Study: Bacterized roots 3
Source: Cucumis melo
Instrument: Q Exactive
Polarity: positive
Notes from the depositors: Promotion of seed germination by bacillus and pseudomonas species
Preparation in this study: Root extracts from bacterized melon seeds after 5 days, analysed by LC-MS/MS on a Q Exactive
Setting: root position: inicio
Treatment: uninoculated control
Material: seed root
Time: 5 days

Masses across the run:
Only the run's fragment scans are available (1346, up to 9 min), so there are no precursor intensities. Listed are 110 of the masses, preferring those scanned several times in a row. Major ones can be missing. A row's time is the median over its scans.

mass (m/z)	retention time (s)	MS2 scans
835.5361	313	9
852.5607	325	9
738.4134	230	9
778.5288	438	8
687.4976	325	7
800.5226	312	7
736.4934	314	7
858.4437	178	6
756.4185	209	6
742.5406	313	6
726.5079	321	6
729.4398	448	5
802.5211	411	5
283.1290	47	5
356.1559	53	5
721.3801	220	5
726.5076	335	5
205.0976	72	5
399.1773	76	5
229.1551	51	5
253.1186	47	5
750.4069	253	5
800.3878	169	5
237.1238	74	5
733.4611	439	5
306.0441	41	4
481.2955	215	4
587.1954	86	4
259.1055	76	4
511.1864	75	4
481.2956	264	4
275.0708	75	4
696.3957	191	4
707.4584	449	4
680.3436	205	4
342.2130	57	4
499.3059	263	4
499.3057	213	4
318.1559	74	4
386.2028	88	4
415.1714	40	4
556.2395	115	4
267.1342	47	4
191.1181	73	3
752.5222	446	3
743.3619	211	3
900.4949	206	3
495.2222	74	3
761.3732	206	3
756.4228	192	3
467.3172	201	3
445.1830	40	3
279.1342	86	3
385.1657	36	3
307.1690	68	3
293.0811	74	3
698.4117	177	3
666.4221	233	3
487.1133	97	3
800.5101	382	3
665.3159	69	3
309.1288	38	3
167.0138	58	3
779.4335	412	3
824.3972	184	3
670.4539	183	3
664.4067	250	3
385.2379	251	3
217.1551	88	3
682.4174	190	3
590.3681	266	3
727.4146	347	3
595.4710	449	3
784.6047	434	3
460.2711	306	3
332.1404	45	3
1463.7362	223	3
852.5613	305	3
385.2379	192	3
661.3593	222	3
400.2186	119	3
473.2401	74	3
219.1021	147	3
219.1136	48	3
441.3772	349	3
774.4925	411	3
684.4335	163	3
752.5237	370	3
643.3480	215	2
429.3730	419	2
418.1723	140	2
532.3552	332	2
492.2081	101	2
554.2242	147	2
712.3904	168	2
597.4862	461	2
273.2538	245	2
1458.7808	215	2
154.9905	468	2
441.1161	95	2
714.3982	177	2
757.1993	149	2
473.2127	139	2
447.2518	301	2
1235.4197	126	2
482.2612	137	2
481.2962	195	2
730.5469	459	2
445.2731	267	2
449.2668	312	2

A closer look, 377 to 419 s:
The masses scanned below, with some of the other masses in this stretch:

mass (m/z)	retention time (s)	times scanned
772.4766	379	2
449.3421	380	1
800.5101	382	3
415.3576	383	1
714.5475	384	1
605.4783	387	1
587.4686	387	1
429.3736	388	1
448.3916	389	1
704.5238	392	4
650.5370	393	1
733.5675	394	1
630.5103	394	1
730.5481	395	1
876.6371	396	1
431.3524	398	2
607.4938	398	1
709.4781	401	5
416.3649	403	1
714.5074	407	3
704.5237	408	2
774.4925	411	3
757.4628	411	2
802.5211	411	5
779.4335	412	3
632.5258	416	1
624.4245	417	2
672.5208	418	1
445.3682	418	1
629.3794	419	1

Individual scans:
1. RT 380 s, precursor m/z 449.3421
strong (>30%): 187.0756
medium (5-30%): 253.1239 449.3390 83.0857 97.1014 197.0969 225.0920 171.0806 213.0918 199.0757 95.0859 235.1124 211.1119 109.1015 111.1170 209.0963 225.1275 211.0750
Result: Tentative composition C31H45O2+. (p = 0.88). Class: Prenol lipids.
Fragment ions: 83.0857: C6H11+ | 95.0859: C7H11+ | 97.1014: C7H13+ | 109.1015: C8H13+ | 111.1170: C8H15+ | 171.0806: C12H11O+ | 187.0756: C12H11O2+ | 197.0969: C14H13O+ | 199.0757: C13H11O2+ | 209.0963: C15H13O+ | 211.0750: C14H11O2+ | 211.1119: C15H15O+ | 213.0918: C14H13O2+ | 225.0920: C15H13O2+ | 225.1275: C16H17O+ | 235.1124: C17H15O+ | 449.3390: C31H45O2+ (precursor)

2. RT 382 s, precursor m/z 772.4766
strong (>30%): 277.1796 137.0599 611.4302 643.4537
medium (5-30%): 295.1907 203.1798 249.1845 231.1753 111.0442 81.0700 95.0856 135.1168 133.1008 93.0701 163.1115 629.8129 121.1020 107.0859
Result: Fragments with one fitting formula: 135.1168 C10H15+, 133.1008 C10H13+, 111.0442 C6H7O2+, 107.0859 C8H11+, 95.0856 C7H11+, 93.0701 C7H9+, 81.0700 C6H9+.

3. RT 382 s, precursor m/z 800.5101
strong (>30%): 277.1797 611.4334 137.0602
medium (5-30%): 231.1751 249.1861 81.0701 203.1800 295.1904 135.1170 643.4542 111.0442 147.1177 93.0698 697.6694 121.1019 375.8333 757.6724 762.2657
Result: Fragments with one fitting formula: 147.1177 C11H15+, 137.0602 C8H9O2+, 135.1170 C10H15+, 111.0442 C6H7O2+, 93.0698 C7H9+, 81.0701 C6H9+.

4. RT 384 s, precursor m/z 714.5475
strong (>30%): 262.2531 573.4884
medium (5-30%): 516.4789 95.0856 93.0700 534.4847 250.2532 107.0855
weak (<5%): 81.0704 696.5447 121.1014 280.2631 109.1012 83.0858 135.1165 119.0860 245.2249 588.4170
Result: Tentative formulas, best first: C47H72NO4+ 0.48. Fragments with one fitting formula: 107.0855 C8H11+, 95.0856 C7H11+, 93.0700 C7H9+.

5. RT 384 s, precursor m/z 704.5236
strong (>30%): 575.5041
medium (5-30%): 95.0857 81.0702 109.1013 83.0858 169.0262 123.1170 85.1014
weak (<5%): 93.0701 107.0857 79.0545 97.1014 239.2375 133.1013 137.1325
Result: Composition C38H75NO8P+; not identified further. (p = 1.00). Class: Glycerophospholipids.
Fragment ions: 79.0545: C6H7+ | 81.0702: C6H9+ | 83.0858: C6H11+ | 85.1014: C6H13+ | 93.0701: C7H9+ | 95.0857: C7H11+ | 107.0857: C8H11+ | 109.1013: C8H13+ | 123.1170: C9H15+ | 169.0262: C4H10O5P+ | 575.5041: C37H67O4+

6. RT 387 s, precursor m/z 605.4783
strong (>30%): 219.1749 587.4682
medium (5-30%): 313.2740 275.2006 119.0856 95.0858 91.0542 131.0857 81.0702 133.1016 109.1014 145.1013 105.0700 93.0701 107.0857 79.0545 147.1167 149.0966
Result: Tentative composition C37H65O6+.
Fragment ions: 79.0545: C6H7+ | 81.0702: C6H9+ | 91.0542: C7H7+ | 93.0701: C7H9+ | 95.0858: C7H11+ | 105.0700: C8H9+ | 107.0857: C8H11+ | 109.1014: C8H13+ | 119.0856: C9H11+ | 131.0857: C10H11+ | 133.1016: C10H13+ | 145.1013: C11H13+ | 147.1167: C11H15+ | 149.0966: C10H13O+ | 219.1749: C15H23O+ | 275.2006: C18H27O2+ | 313.2740: C19H37O3+ | 587.4682: C37H63O5+ loss of H2O

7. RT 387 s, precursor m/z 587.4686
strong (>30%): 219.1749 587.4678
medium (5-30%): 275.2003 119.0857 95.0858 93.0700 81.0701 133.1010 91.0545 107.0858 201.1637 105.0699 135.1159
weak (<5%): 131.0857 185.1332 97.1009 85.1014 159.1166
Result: Tentative composition C37H63O5+. This ion alone may not settle the call. (p = 0.75).
Fragment ions: 81.0701: C6H9+ | 85.1014: C6H13+ | 91.0545: C7H7+ | 93.0700: C7H9+ | 95.0858: C7H11+ | 97.1009: C7H13+ | 105.0699: C8H9+ | 107.0858: C8H11+ | 119.0857: C9H11+ | 131.0857: C10H11+ | 133.1010: C10H13+ | 159.1166: C12H15+ | 185.1332: C14H17+ | 201.1637: C15H21+ | 219.1749: C15H23O+ | 275.2003: C18H27O2+ | 587.4678: C37H63O5+ (precursor)

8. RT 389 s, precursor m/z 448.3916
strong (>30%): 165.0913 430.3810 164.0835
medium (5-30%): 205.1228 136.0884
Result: Tentative formulas, best first: C27H50N3O2+ 0.76. Top candidate: [M+H]+ of C27H49N3O2. Assuming C27H50N3O2+: assigned ions: 430.3810 C27H48N3O+, 205.1228 C13H17O2+, 165.0913 C10H13O2+. Precursor loses H2O to 430.3810.

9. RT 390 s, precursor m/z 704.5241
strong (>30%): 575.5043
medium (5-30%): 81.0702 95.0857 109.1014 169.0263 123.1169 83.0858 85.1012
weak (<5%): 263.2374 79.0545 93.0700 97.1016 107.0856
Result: Composition C38H75NO8P+; not identified further. (p = 1.00). Class: Glycerophospholipids.
Fragment ions: 81.0702: C6H9+ | 83.0858: C6H11+ | 85.1012: C6H13+ | 95.0857: C7H11+ | 109.1014: C8H13+ | 123.1169: C9H15+ | 169.0263: C4H10O5P+ | 263.2374: C18H31O+ | 575.5043: C37H67O4+

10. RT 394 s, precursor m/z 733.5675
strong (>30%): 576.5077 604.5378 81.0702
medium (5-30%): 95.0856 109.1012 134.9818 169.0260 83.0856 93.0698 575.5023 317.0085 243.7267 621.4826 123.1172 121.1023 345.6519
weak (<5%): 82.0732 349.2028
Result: Fragments with one fitting formula: 123.1172 C9H15+, 109.1012 C8H13+, 95.0856 C7H11+, 93.0698 C7H9+, 83.0856 C6H11+, 81.0702 C6H9+.

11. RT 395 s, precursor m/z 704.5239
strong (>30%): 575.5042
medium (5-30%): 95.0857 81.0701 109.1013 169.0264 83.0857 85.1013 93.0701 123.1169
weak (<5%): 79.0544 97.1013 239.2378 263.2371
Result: Composition C38H75NO8P+; not identified further. (p = 1.00). Class: Glycerophospholipids.
Fragment ions: 79.0544: C6H7+ | 81.0701: C6H9+ | 83.0857: C6H11+ | 85.1013: C6H13+ | 93.0701: C7H9+ | 95.0857: C7H11+ | 97.1013: C7H13+ | 109.1013: C8H13+ | 123.1169: C9H15+ | 169.0264: C4H10O5P+ | 239.2378: C16H31O+ | 575.5042: C37H67O4+

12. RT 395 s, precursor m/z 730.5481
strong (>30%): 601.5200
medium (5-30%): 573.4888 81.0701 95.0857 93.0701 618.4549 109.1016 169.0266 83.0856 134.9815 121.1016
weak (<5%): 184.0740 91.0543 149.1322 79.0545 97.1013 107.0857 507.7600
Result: Fragments with one fitting formula: 109.1016 C8H13+, 95.0857 C7H11+, 93.0701 C7H9+, 83.0856 C6H11+, 81.0701 C6H9+.

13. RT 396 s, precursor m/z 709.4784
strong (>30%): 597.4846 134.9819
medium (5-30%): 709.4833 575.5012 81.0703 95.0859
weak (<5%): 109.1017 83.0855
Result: Ion C38H71NaO8P+, likely [M+Na]+ of C38H71O8P; structure open. (p = 0.99). Class: Glycerophospholipids.
Fragment ions: 81.0703: C6H9+ | 95.0859: C7H11+ | 109.1017: C8H13+ | 134.9819: CH5NaO4P+ | 575.5012: C35H68NaO4+ loss of C3H3O4P | 709.4833: C38H71NaO8P+ (precursor)

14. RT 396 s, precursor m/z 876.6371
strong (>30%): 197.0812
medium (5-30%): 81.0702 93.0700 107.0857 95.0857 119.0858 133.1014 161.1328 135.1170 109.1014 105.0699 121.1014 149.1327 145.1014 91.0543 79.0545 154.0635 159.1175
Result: Fragments with one fitting formula: 161.1328 C12H17+, 159.1175 C12H15+, 149.1327 C11H17+, 145.1014 C11H13+, 135.1170 C10H15+, 133.1014 C10H13+, 119.0858 C9H11+, 109.1014 C8H13+, 107.0857 C8H11+, 105.0699 C8H9+, 95.0857 C7H11+, 93.0700 C7H9+, 91.0543 C7H7+, 81.0702 C6H9+, 79.0545 C6H7+.

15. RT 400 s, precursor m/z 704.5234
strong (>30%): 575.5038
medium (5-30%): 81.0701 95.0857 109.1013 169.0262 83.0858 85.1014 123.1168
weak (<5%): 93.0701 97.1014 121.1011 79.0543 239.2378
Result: Composition C38H75NO8P+; not identified further. (p = 1.00). Class: Glycerophospholipids.
Fragment ions: 81.0701: C6H9+ | 83.0858: C6H11+ | 85.1014: C6H13+ | 93.0701: C7H9+ | 95.0857: C7H11+ | 97.1014: C7H13+ | 109.1013: C8H13+ | 123.1168: C9H15+ | 169.0262: C4H10O5P+ | 575.5038: C37H67O4+

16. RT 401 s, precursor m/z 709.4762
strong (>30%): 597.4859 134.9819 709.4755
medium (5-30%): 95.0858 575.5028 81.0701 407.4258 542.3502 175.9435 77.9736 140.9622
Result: Ion C38H71NaO8P+, likely [M+Na]+ of C38H71O8P; structure open. (p = 0.97). Class: Glycerophospholipids.
Fragment ions: 81.0701: C6H9+ | 95.0858: C7H11+ | 134.9819: CH5NaO4P+ | 407.4258: C28H55O+ | 709.4755: C38H71NaO8P+ (precursor)

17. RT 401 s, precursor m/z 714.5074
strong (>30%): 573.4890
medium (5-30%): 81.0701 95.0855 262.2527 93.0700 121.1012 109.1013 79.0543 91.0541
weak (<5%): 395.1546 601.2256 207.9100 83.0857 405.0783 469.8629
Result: phosphatidylethanolamine; PE 34:3; C39H72NO8P; [M+H]+.
Fragment ions: 79.0543: C6H7+ | 81.0701: C6H9+ | 83.0857: C6H11+ | 91.0541: C7H7+ | 93.0700: C7H9+ | 95.0855: C7H11+ | 109.1013: C8H13+ | 262.2527: C18H32N+ | 573.4890: C37H65O4+ loss of C2H8NO4P

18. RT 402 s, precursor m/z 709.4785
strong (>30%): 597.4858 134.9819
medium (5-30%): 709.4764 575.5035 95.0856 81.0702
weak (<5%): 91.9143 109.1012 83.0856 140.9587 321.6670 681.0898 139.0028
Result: Ion C38H71NaO8P+, likely [M+Na]+ of C38H71O8P; structure open. (p = 0.98). Class: Glycerophospholipids.
Fragment ions: 81.0702: C6H9+ | 83.0856: C6H11+ | 95.0856: C7H11+ | 109.1012: C8H13+ | 134.9819: CH5NaO4P+ | 709.4764: C38H71NaO8P+ (precursor)

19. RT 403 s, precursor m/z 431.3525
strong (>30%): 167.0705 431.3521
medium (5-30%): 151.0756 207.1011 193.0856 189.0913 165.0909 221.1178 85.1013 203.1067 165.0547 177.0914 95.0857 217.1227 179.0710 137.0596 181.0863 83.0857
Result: Composition C28H47O3+; not identified further. (p = 0.99). Class: Prenol lipids.
Fragment ions: 83.0857: C6H11+ | 85.1013: C6H13+ | 95.0857: C7H11+ | 137.0596: C8H9O2+ | 151.0756: C9H11O2+ | 165.0547: C9H9O3+ | 165.0909: C10H13O2+ | 167.0705: C9H11O3+ | 177.0914: C11H13O2+ | 179.0710: C10H11O3+ | 181.0863: C10H13O3+ | 189.0913: C12H13O2+ | 193.0856: C11H13O3+ | 203.1067: C13H15O2+ | 207.1011: C12H15O3+ | 217.1227: C14H17O2+ | 221.1178: C13H17O3+ | 431.3521: C28H47O3+ (precursor)

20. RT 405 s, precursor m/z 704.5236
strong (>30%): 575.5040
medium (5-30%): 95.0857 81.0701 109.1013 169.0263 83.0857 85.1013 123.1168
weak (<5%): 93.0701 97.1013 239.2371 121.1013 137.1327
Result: Composition C38H75NO8P+; not identified further. (p = 1.00). Class: Glycerophospholipids.
Fragment ions: 81.0701: C6H9+ | 83.0857: C6H11+ | 85.1013: C6H13+ | 93.0701: C7H9+ | 95.0857: C7H11+ | 97.1013: C7H13+ | 109.1013: C8H13+ | 123.1168: C9H15+ | 169.0263: C4H10O5P+ | 575.5040: C37H67O4+

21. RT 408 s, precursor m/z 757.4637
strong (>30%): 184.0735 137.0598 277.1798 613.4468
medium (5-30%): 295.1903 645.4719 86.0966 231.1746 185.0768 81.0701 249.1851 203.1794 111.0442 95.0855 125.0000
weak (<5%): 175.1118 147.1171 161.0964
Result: Tentative formulas, best first: C42H65N2O10+ 0.16. Fragments with one fitting formula: 111.0442 C6H7O2+, 95.0855 C7H11+, 86.0966 C5H12N+, 81.0701 C6H9+.

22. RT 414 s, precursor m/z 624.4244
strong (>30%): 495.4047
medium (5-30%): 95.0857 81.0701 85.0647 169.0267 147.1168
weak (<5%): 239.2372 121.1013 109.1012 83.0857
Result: Tentative composition C31H63NO9P+. (p = 0.54).
Fragment ions: 81.0701: C6H9+ | 85.0647: C5H9O+ | 95.0857: C7H11+ | 147.1168: C11H15+ | 169.0267: C4H10O5P+ | 239.2372: C16H31O+ | 495.4047: C30H55O5+

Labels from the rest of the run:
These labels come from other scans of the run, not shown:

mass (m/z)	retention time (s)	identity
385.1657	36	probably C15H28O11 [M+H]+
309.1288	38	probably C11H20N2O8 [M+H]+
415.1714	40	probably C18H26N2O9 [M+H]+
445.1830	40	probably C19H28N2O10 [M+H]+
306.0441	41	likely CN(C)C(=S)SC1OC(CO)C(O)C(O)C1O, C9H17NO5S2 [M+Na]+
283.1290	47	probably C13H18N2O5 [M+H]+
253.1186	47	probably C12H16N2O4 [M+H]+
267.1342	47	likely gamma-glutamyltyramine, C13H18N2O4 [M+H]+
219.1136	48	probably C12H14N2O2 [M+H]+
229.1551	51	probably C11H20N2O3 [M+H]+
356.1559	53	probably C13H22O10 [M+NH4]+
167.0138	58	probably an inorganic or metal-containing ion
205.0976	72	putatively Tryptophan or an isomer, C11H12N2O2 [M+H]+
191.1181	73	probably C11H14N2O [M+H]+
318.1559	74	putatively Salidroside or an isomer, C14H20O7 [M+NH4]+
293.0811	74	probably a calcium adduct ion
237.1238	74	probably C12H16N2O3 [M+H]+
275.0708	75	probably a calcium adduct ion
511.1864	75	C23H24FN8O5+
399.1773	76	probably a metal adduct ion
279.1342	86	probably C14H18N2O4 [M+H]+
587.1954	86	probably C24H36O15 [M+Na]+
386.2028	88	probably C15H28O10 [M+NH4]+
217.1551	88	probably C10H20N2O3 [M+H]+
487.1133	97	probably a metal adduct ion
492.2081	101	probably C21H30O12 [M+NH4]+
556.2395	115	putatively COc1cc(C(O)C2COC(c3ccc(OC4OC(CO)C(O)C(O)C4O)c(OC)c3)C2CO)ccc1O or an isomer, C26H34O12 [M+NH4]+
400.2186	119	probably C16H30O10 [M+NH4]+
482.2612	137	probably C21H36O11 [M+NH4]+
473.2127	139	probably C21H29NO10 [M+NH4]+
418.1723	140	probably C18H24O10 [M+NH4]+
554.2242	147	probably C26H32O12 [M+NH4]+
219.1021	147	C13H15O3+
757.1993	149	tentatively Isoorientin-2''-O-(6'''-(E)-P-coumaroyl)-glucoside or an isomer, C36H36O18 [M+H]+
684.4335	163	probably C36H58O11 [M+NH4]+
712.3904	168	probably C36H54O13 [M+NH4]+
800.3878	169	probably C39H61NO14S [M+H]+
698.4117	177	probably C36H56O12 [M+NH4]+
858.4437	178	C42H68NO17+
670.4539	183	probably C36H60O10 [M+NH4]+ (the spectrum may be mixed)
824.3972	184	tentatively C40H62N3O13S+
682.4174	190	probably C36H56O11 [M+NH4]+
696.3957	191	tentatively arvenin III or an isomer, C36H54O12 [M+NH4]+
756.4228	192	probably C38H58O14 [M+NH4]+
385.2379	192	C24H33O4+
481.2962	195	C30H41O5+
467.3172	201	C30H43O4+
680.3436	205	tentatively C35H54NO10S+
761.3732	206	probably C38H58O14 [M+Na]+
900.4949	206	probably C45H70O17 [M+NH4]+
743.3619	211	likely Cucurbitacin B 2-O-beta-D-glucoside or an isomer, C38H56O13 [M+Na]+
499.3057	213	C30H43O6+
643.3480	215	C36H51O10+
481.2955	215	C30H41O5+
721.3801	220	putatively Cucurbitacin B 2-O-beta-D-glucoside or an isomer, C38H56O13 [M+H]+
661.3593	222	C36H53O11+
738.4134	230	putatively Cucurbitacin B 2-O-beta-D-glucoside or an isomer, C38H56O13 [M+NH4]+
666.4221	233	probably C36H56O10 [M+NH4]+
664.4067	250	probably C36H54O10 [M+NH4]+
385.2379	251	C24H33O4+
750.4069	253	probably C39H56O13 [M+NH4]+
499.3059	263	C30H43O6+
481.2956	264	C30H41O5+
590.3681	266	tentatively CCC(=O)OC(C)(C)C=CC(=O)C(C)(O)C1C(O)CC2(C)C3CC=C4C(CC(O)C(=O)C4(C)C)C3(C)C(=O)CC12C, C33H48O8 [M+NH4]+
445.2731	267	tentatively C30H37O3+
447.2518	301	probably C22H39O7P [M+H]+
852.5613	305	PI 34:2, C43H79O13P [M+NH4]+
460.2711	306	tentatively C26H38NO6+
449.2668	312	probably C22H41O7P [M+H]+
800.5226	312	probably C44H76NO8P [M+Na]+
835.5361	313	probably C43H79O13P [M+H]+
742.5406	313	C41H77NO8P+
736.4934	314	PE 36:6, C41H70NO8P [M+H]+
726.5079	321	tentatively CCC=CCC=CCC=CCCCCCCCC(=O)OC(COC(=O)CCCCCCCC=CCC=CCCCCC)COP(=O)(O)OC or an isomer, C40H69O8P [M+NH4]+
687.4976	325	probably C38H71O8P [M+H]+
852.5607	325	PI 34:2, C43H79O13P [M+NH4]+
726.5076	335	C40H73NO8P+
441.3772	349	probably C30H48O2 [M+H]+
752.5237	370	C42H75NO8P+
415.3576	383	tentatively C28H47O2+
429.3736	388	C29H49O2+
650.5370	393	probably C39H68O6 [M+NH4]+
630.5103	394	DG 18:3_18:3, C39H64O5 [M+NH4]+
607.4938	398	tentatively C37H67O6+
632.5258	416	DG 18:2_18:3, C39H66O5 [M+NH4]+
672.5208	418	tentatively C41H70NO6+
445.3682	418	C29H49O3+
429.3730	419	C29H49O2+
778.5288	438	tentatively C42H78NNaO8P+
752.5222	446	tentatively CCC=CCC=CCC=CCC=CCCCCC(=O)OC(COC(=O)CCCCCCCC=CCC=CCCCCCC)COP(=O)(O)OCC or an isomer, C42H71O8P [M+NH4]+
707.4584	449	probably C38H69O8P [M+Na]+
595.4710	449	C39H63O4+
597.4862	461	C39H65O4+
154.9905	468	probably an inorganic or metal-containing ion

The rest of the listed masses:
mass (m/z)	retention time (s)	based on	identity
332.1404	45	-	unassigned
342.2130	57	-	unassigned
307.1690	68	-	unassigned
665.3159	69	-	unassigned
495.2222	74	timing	probably [2M+Na]+ of the molecule that gives 237.1238 (C12H16N2O3)
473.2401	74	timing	probably [2M+H]+ of the molecule that gives 237.1238 (C12H16N2O3)
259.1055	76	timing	probably [M+Na]+ of the molecule that gives 237.1238 (C12H16N2O3)
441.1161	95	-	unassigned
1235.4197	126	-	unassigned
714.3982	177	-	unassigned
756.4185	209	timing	probably [M+NH4]+ of the molecule that gives 761.3732 (C38H58O14)
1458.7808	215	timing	probably [2M+NH4]+ of the molecule that gives 721.3801 (putatively Cucurbitacin B 2-O-beta-D-glucoside or an isomer)
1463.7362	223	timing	probably [2M+Na]+ of the molecule that gives 721.3801 (putatively Cucurbitacin B 2-O-beta-D-glucoside or an isomer)
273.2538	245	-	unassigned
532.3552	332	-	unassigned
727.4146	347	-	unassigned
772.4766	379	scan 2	unassigned
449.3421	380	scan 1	tentatively C31H45O2+
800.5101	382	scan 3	unassigned
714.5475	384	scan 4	unassigned
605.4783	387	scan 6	tentatively C37H65O6+
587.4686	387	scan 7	tentatively C37H63O5+
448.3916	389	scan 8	unassigned
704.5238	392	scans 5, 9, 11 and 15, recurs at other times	C38H75NO8P+ (perhaps background, or a peak's tail)
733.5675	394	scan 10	unassigned
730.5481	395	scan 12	unassigned
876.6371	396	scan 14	unassigned
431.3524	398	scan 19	C28H47O3+
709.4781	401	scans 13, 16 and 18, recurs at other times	probably C38H71O8P [M+Na]+ (perhaps background, or a peak's tail)
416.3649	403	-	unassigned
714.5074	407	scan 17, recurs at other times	PE 34:3, C39H72NO8P [M+H]+ (perhaps background, or a peak's tail)
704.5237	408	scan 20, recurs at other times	C38H75NO8P+ (perhaps background, or a peak's tail)
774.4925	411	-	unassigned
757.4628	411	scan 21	unassigned
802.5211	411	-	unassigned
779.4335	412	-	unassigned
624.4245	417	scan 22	tentatively C31H63NO9P+
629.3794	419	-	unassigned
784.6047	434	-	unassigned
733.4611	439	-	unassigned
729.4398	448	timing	probably [M+2Na-H]+ of the molecule that gives 707.4584 (C38H69O8P)
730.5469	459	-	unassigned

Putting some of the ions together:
- At 74 s, 4 masses probably come from one molecule, C12H16N2O3: 237.1238 [M+H]+, 259.1055 [M+Na]+, 473.2401 [2M+H]+ and 495.2222 [2M+Na]+.
- At 206 s, 2 masses probably come from one molecule, C38H58O14: 761.3732 [M+Na]+ and 756.4185 [M+NH4]+.
- At 220 s, 3 masses probably come from one molecule, putatively Cucurbitacin B 2-O-beta-D-glucoside or an isomer (C38H56O13): 721.3801 [M+H]+, 1463.7362 [2M+Na]+ and 1458.7808 [2M+NH4]+.
- At 449 s, 2 masses probably come from one molecule, C38H69O8P: 707.4584 [M+Na]+ and 729.4398 [M+2Na-H]+.